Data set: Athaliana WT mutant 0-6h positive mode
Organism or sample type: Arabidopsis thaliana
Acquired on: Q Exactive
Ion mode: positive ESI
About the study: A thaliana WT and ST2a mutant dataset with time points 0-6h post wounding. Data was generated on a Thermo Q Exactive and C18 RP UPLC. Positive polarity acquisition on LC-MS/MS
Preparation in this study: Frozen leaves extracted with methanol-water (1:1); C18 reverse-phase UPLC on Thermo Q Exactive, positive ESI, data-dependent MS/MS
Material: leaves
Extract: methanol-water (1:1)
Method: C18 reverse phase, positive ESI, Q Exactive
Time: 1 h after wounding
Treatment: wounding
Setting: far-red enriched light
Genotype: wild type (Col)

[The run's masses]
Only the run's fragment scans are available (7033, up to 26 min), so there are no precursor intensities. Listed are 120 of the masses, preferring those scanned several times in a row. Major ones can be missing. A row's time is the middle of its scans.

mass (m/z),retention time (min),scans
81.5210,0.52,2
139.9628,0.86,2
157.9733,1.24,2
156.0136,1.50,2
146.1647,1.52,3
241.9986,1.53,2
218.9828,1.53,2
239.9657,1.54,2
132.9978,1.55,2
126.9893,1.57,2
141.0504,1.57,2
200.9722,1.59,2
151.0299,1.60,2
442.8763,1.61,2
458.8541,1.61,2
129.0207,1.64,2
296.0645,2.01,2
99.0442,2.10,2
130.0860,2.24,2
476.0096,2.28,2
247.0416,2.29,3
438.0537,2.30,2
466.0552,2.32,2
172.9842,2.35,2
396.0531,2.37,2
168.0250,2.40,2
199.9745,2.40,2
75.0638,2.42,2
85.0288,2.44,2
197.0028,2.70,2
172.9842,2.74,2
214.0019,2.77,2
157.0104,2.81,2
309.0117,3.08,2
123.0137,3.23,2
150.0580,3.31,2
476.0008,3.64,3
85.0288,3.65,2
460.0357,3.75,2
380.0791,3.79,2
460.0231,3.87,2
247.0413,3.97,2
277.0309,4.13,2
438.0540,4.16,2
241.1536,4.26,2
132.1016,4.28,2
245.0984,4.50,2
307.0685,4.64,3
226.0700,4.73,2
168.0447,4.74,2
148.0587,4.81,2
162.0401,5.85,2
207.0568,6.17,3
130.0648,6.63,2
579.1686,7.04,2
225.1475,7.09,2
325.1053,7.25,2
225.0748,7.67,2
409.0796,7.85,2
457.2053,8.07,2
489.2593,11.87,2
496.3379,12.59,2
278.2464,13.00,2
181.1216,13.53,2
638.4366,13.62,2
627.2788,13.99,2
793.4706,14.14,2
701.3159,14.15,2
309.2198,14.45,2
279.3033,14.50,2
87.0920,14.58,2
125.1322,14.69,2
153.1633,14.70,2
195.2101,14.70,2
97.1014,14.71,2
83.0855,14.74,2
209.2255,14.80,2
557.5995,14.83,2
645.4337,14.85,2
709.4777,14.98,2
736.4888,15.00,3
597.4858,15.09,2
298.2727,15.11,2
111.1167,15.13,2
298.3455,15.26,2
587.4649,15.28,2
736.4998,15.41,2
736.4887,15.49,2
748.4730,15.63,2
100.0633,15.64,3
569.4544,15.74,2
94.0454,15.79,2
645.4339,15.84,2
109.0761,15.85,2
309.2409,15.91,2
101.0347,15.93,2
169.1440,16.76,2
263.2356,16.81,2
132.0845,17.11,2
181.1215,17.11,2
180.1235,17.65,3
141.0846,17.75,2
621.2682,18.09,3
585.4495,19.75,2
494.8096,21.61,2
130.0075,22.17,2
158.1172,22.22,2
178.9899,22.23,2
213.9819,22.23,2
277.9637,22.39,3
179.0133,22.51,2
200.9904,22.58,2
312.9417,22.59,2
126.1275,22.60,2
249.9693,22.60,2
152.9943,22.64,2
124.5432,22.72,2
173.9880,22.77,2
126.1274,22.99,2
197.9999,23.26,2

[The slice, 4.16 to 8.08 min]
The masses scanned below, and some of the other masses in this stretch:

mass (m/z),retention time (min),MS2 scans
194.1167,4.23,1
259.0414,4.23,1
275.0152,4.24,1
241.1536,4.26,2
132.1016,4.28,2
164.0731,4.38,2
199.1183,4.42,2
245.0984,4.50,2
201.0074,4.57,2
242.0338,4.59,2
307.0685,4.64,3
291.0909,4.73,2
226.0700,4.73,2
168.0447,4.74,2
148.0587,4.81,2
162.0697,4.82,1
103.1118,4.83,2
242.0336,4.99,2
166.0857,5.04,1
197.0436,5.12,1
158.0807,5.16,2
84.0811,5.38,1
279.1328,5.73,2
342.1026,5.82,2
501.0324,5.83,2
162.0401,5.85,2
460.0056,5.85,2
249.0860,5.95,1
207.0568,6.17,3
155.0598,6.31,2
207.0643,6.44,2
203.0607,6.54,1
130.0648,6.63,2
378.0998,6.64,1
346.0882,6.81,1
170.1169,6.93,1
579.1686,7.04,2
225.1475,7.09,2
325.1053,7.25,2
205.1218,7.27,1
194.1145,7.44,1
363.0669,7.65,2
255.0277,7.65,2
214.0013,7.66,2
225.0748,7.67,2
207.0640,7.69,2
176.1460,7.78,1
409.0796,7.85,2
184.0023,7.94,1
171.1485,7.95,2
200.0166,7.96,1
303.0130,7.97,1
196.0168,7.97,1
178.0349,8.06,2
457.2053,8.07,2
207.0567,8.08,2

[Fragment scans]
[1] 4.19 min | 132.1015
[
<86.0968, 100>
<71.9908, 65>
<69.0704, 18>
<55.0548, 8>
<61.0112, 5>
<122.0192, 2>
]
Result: C6H14NO2+; most likely C6H13NO2 as [M+H]+. No structure assigned. Likely class: Carboxylic acids and derivatives.
Peak assignments:
- 55.0548 C4H7+ (C2H7NO2 lost)
- 69.0704 C5H9+ (CH5NO2 lost)
- 86.0968 C5H12N+ (CH2O2 lost)
Structure candidates for C6H13NO2 [M+H]+, most likely first:
- Leucine, CC(C)CC(N)C(=O)O: 31%
- Isoleucine, CCC(C)C(N)C(=O)O: 8%
- something else: 61%

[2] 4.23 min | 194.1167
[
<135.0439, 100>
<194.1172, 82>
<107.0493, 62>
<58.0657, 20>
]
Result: [M]+ of C11H16NO2; a weak lead is (4-carboxyphenyl)methyl-trimethylazanium, C[N+](C)(C)Cc1ccc(C(=O)O)cc1 or something close to it.
Peak assignments:
- 58.0657 C3H8N+
- 107.0493 C7H7O+ (C4H9NO lost)
- 135.0439 C8H7O2+ (C3H9N lost)
- 194.1172 C11H16NO2+ (precursor)
Structure candidates for C11H16NO2 [M]+, most likely first:
- (4-carboxyphenyl)methyl-trimethylazanium, C[N+](C)(C)Cc1ccc(C(=O)O)cc1: 49%
- (3-carboxyphenyl)methyl-trimethylazanium, C[N+](C)(C)Cc1cccc(C(=O)O)c1: 6%
- something else: 45%

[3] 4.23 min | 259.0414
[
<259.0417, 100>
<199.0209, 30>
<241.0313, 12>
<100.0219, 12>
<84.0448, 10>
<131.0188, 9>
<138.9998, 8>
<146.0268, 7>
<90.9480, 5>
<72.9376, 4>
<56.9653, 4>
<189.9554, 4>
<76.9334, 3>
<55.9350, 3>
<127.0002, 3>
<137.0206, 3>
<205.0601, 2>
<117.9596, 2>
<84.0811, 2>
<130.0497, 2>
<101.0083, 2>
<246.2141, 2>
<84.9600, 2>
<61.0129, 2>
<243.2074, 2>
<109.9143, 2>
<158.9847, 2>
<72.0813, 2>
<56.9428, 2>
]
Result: C8H12NaO8+; most likely C8H12O8 as [M+Na]+. No structure assigned.

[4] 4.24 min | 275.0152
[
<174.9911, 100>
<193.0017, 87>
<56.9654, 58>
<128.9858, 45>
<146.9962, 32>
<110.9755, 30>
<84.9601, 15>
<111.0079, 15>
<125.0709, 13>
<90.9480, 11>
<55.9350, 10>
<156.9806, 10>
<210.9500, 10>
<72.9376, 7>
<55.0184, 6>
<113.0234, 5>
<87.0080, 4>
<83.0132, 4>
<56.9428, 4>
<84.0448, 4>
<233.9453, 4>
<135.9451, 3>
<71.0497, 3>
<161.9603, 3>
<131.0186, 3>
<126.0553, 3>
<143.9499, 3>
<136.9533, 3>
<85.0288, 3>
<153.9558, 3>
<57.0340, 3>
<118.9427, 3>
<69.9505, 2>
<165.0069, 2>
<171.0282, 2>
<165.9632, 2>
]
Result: Comes out with scan 3, and the two masses fit one molecule, C8H12O8, as [M+Na]+ there and [M+K]+ here. Going by this scan only: Reads as calcium adduct ion (CaC4H13NO10+).

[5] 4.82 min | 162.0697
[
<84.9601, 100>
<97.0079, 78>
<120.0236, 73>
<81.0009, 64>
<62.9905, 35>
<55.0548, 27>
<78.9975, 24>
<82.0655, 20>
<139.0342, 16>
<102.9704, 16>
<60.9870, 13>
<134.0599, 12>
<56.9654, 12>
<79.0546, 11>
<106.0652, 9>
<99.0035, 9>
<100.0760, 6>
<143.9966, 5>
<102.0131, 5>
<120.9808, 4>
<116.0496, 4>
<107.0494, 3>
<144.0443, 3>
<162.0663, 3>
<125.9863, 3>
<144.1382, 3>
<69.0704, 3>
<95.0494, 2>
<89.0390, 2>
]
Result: Losses from the precursor: C3H6 to 120.0236. By mass alone: 100.0760 C5H10NO+, 82.0655 C5H8N+, 55.0548 C4H7+. No formula scored well. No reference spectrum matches.

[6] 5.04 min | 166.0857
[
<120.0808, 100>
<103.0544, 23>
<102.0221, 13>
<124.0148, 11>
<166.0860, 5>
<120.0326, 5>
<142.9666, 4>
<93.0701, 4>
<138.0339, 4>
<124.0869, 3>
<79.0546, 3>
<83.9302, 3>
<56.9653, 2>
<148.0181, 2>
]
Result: C9H12NO2+; most likely C9H11NO2 as [M+H]+. No structure assigned. A better scan would help confirm this.
Peak assignments:
- 103.0544 C8H7+ (CH5NO2 lost)
- 120.0808 C8H10N+ (CH2O2 lost)
- 166.0860 C9H12NO2+ (precursor)

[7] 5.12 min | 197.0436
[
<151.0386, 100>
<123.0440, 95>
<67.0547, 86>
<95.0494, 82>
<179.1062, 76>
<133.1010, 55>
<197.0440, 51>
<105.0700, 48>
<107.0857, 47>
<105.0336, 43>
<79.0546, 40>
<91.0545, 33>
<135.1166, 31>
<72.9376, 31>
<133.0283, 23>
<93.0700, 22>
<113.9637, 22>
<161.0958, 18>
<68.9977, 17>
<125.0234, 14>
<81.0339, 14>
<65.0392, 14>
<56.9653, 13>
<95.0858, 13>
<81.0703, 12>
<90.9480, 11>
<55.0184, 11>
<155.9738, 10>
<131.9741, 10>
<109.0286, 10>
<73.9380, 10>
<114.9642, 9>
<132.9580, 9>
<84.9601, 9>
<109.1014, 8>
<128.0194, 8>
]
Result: The ion is C9H9O5+.
Peak assignments:
- 55.0184 C3H3O+
- 65.0392 C5H5+
- 67.0547 C5H7+
- 68.9977 C3HO2+
- 79.0546 C6H7+
- 81.0339 C5H5O+
- 81.0703 C6H9+
- 91.0545 C7H7+
- 95.0494 C6H7O+
- 105.0336 C7H5O+ (C2H4O4 lost)
- 109.0286 C6H5O2+ (C3H4O3 lost)
- 123.0440 C7H7O2+ (C2H2O3 lost)
- 125.0234 C6H5O3+ (C3H4O2 lost)
- 133.0283 C8H5O2+ (CH2O2 + H2O lost)
- 151.0386 C8H7O3+ (CH2O2 lost)
- 197.0440 C9H9O5+ (precursor)

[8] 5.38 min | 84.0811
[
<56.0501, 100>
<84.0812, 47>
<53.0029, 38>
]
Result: The ion is C5H10N+.
Peak assignments:
- 56.0501 C3H6N+ (C2H4 lost)
- 84.0812 C5H10N+ (precursor)
Structure candidates for C5H9N [M+H]+, most likely first:
- Pentanenitrile, CCCCC#N: 16%
- 2-methyl-3-methylideneazetidine, C=C1CNC1C: 4%
- something else: 80%

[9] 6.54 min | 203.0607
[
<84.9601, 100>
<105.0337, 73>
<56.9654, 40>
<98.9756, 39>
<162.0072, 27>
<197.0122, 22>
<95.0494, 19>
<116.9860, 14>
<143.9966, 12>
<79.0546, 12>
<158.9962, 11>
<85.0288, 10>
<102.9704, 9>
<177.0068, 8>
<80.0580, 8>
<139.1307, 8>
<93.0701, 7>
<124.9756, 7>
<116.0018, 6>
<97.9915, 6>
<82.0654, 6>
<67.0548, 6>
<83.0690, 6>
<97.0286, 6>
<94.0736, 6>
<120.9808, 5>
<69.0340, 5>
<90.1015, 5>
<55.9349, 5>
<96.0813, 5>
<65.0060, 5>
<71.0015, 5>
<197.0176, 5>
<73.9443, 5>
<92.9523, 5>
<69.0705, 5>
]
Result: By mass alone: 82.0654 C5H8N+, 69.0340 C4H5O+, 67.0548 C5H7+. No formula scored well. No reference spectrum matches.

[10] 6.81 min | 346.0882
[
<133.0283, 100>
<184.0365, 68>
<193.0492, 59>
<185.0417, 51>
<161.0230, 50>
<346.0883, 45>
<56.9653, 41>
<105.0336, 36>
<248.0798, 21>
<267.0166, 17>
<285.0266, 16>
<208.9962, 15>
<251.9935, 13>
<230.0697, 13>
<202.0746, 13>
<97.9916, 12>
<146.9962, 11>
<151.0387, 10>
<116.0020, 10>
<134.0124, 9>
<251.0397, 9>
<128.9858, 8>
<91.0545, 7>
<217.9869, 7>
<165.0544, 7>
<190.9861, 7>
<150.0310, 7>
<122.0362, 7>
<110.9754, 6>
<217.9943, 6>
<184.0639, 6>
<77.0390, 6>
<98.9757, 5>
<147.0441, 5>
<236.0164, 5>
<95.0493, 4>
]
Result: C15H17NNaO7+; most likely C15H17NO7 as [M+Na]+. No structure assigned.
Peak assignments:
- 77.0390 C6H5+
- 91.0545 C7H7+
- 95.0493 C6H7O+
- 105.0336 C7H5O+
- 133.0283 C8H5O2+
- 147.0441 C9H7O2+
- 150.0310 C9H5NNa+
- 151.0387 C8H7O3+
- 161.0230 C9H5O3+
- 165.0544 C9H9O3+
- 184.0365 C9H7NNaO2+
- 185.0417 C6H10NaO5+
- 193.0492 C10H9O4+
- 236.0164 C8H7NNaO6+
- 346.0883 C15H17NNaO7+ (precursor)

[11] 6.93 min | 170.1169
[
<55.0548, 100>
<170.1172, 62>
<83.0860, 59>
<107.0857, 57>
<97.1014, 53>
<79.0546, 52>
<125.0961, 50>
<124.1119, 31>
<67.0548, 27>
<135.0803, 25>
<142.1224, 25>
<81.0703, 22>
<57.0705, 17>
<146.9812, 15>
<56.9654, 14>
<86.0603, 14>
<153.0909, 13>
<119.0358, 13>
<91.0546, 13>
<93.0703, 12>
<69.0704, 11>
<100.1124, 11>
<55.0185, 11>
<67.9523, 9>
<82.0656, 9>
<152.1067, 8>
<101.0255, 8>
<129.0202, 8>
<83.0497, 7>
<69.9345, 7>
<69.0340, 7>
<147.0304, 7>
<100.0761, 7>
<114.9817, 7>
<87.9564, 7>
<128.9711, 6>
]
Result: The ion is C9H16NO2+.
Peak assignments:
- 55.0185 C3H3O+
- 55.0548 C4H7+
- 57.0705 C4H9+
- 67.0548 C5H7+
- 69.0340 C4H5O+
- 69.0704 C5H9+
- 79.0546 C6H7+ (C3H9NO2 lost)
- 81.0703 C6H9+ (C3H7NO2 lost)
- 82.0656 C5H8N+ (C4H8O2 lost)
- 83.0497 C5H7O+ (C4H9NO lost)
- 83.0860 C6H11+ (C3H5NO2 lost)
- 86.0603 C4H8NO+ (C5H8O lost)
- 91.0546 C7H7+
- 93.0703 C7H9+ (C2H7NO2 lost)
- 97.1014 C7H13+ (C2H3NO2 lost)
- 100.0761 C5H10NO+ (C4H6O lost)
- 100.1124 C6H14N+ (C3H2O2 lost)
- 107.0857 C8H11+ (CH5NO2 lost)
- 124.1119 C8H14N+ (CH2O2 lost)
- 125.0961 C8H13O+ (CH3NO lost)
- 135.0803 C9H11O+ (H2O + NH3 lost)
- 142.1224 C8H16NO+ (CO lost)
- 152.1067 C9H14NO+ (H2O lost)
- 153.0909 C9H13O2+ (NH3 lost)
- 170.1172 C9H16NO2+ (precursor)

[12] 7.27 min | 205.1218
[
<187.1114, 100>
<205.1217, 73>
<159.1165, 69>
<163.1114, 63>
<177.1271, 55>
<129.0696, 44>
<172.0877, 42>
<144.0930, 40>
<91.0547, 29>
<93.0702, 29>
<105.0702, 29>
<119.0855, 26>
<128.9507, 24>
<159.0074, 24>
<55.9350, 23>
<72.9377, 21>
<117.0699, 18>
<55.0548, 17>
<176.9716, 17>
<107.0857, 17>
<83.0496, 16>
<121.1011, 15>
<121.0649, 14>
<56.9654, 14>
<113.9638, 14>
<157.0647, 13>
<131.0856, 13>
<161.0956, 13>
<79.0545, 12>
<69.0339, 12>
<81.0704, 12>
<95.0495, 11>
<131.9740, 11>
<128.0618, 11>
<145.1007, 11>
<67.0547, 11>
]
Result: The ion is C13H17O2+.
Peak assignments:
- 55.0548 C4H7+
- 67.0547 C5H7+
- 69.0339 C4H5O+
- 79.0545 C6H7+
- 81.0704 C6H9+
- 83.0496 C5H7O+
- 91.0547 C7H7+
- 93.0702 C7H9+
- 95.0495 C6H7O+
- 105.0702 C8H9+
- 107.0857 C8H11+ (C5H6O2 lost)
- 117.0699 C9H9+ (C4H8O2 lost)
- 119.0855 C9H11+ (C4H6O2 lost)
- 121.0649 C8H9O+ (C5H8O lost)
- 121.1011 C9H13+ (C4H4O2 lost)
- 128.0618 C10H8+•
- 129.0696 C10H9+ (C3H8O2 lost)
- 131.0856 C10H11+ (C3H6O2 lost)
- 144.0930 C11H12+•
- 145.1007 C11H13+ (C2H4O2 lost)
- 157.0647 C11H9O+
- 159.1165 C12H15+ (CH2O2 lost)
- 161.0956 C11H13O+ (C2H4O lost)
- 163.1114 C11H15O+ (C2H2O lost)
- 172.0877 C12H12O+•
- 177.1271 C12H17O+ (CO lost)
- 187.1114 C13H15O+ (H2O lost)
- 205.1217 C13H17O2+ (precursor)

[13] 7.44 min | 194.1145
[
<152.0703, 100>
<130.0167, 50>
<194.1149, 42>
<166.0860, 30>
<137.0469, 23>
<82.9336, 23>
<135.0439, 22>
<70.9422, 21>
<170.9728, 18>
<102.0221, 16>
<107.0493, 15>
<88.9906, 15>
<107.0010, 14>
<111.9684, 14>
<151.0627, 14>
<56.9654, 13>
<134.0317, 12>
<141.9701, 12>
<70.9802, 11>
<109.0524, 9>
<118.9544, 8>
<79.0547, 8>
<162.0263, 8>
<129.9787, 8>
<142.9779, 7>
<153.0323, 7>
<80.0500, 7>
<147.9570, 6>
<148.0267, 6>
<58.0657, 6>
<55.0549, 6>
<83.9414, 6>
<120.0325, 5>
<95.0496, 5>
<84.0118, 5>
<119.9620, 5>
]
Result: Best ion formula, uncertain: C9H17NNaO2+. Another ion of the same compound would help confirm this. Much of the strong signal is not assigned to this ion.

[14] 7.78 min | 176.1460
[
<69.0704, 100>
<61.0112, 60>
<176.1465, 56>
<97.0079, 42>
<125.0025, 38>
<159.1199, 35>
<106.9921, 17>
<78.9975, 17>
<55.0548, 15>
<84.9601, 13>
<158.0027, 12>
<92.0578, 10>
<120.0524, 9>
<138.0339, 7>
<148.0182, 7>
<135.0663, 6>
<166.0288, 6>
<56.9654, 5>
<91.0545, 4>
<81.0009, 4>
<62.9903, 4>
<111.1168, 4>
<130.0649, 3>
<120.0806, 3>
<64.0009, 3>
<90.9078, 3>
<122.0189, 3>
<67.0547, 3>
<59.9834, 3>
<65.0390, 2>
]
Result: The ion is C9H22NS+.
Peak assignments:
- 55.0548 C4H7+
- 61.0112 C2H5S+
- 69.0704 C5H9+
- 159.1199 C9H19S+ (NH3 lost)
- 176.1465 C9H22NS+ (precursor)

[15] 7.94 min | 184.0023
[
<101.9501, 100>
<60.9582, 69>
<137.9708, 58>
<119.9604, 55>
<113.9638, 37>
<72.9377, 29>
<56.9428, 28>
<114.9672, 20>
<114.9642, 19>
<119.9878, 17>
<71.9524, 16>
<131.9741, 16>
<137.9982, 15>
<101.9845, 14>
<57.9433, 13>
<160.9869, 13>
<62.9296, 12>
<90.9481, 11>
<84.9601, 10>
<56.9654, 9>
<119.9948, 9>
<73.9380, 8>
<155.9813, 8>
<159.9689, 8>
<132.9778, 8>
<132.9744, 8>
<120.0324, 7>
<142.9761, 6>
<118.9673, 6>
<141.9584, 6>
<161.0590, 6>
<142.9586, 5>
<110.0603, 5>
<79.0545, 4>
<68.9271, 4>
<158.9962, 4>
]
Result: Likely inorganic or metal-containing ion.

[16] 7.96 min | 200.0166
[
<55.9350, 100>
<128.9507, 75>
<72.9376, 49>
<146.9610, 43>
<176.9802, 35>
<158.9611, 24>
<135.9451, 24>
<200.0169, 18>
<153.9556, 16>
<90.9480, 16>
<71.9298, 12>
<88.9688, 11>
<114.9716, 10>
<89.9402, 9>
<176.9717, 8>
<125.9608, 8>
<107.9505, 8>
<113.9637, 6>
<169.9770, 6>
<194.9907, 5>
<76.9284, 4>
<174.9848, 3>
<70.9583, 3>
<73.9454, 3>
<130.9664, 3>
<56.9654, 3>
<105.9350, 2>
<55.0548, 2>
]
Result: The ion is C6H11NNaOS2+. Another ion of the same compound would help confirm this. Much of the strong signal is not assigned to this ion.

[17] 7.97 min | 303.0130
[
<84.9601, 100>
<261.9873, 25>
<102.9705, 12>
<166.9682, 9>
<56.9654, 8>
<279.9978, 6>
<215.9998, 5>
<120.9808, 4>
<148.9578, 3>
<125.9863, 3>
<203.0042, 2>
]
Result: Likely inorganic or metal-containing ion.

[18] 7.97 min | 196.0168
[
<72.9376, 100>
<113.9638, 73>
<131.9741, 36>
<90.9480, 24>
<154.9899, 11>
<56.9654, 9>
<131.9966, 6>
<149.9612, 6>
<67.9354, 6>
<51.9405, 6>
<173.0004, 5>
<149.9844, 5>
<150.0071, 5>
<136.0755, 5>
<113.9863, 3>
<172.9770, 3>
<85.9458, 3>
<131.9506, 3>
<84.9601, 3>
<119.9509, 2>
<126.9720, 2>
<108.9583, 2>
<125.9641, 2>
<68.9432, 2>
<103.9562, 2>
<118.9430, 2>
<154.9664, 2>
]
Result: Likely inorganic or metal-containing ion.

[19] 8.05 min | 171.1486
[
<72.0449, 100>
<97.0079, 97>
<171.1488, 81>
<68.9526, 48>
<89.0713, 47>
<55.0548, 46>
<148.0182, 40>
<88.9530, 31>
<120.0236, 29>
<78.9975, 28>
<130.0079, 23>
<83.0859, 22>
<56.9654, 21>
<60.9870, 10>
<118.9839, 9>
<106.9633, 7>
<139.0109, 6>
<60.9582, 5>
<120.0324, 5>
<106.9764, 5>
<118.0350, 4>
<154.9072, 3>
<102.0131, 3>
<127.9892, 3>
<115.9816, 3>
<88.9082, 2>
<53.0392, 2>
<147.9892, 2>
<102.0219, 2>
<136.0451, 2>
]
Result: [M+H]+ of C9H18N2O; best candidate, uncertain: 3-Cyclohexyl-1,1-dimethylurea, CN(C)C(=O)NC1CCCCC1. Much of the strong signal is not assigned to this ion.

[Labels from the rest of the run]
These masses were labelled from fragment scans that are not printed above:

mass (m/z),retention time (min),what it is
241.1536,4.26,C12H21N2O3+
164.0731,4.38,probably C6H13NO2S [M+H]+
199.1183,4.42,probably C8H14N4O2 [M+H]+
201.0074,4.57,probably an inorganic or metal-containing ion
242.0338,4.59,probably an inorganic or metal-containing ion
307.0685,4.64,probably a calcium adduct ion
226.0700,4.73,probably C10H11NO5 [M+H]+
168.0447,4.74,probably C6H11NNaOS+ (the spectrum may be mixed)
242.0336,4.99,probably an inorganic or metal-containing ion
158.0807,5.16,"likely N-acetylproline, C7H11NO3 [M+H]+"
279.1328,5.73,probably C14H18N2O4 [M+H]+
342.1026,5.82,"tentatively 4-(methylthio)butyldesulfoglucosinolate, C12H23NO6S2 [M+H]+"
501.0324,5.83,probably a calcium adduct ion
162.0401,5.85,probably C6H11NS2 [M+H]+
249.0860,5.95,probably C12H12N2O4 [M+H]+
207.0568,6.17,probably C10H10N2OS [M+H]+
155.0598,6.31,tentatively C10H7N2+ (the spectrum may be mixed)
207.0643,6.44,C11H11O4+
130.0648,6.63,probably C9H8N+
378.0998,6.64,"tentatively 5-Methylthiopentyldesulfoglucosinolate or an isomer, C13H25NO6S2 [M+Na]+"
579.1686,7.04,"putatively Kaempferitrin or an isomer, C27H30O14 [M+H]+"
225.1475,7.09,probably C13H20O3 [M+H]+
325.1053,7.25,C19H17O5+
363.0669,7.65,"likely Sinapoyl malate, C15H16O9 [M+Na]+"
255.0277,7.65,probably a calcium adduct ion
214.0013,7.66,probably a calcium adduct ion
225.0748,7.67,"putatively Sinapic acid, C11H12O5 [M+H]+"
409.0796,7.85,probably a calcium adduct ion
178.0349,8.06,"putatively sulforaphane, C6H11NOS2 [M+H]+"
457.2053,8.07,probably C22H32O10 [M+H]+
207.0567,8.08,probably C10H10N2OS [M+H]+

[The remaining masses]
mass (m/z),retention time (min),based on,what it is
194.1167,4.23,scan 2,"tentatively (4-carboxyphenyl)methyl-trimethylazanium or an isomer, C11H16NO2 [M]+, usually a lab contaminant"
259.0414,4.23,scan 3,probably C8H12O8 [M+Na]+
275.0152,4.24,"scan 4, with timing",probably [M+K]+ of the molecule that gives 259.0414 (C8H12O8)
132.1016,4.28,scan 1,probably C6H13NO2 [M+H]+
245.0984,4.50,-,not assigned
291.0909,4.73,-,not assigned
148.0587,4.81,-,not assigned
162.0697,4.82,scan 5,not assigned
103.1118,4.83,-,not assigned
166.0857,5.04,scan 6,probably C9H11NO2 [M+H]+
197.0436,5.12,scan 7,C9H9O5+
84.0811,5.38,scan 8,C5H10N+
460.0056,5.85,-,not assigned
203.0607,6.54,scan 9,not assigned
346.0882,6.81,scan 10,probably C15H17NO7 [M+Na]+
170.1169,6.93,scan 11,C9H16NO2+
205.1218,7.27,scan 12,C13H17O2+
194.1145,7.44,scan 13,tentatively C9H17NNaO2+ (the spectrum may be mixed)
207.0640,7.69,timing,probably [M+H-H2O]+ of the molecule that gives 225.0748 (putatively Sinapic acid)
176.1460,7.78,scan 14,C9H22NS+
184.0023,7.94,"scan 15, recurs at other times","probably an inorganic or metal-containing ion (perhaps background, or a peak's tail)"
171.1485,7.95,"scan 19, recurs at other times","tentatively 3-Cyclohexyl-1,1-dimethylurea, C9H18N2O [M+H]+ (the spectrum may be mixed) (perhaps background, or a peak's tail)"
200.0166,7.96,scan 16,probably C6H11NNaOS2+ (the spectrum may be mixed)
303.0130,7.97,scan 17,probably an inorganic or metal-containing ion
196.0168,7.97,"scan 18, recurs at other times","probably an inorganic or metal-containing ion (perhaps background, or a peak's tail)"

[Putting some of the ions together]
- At 4.23 min, 2 masses probably come from one molecule, C8H12O8: 259.0414 [M+Na]+ and 275.0152 [M+K]+.
- At 7.67 min, 2 masses probably come from one molecule, putatively Sinapic acid (C11H12O5): 225.0748 [M+H]+ and 207.0640 [M+H-H2O]+.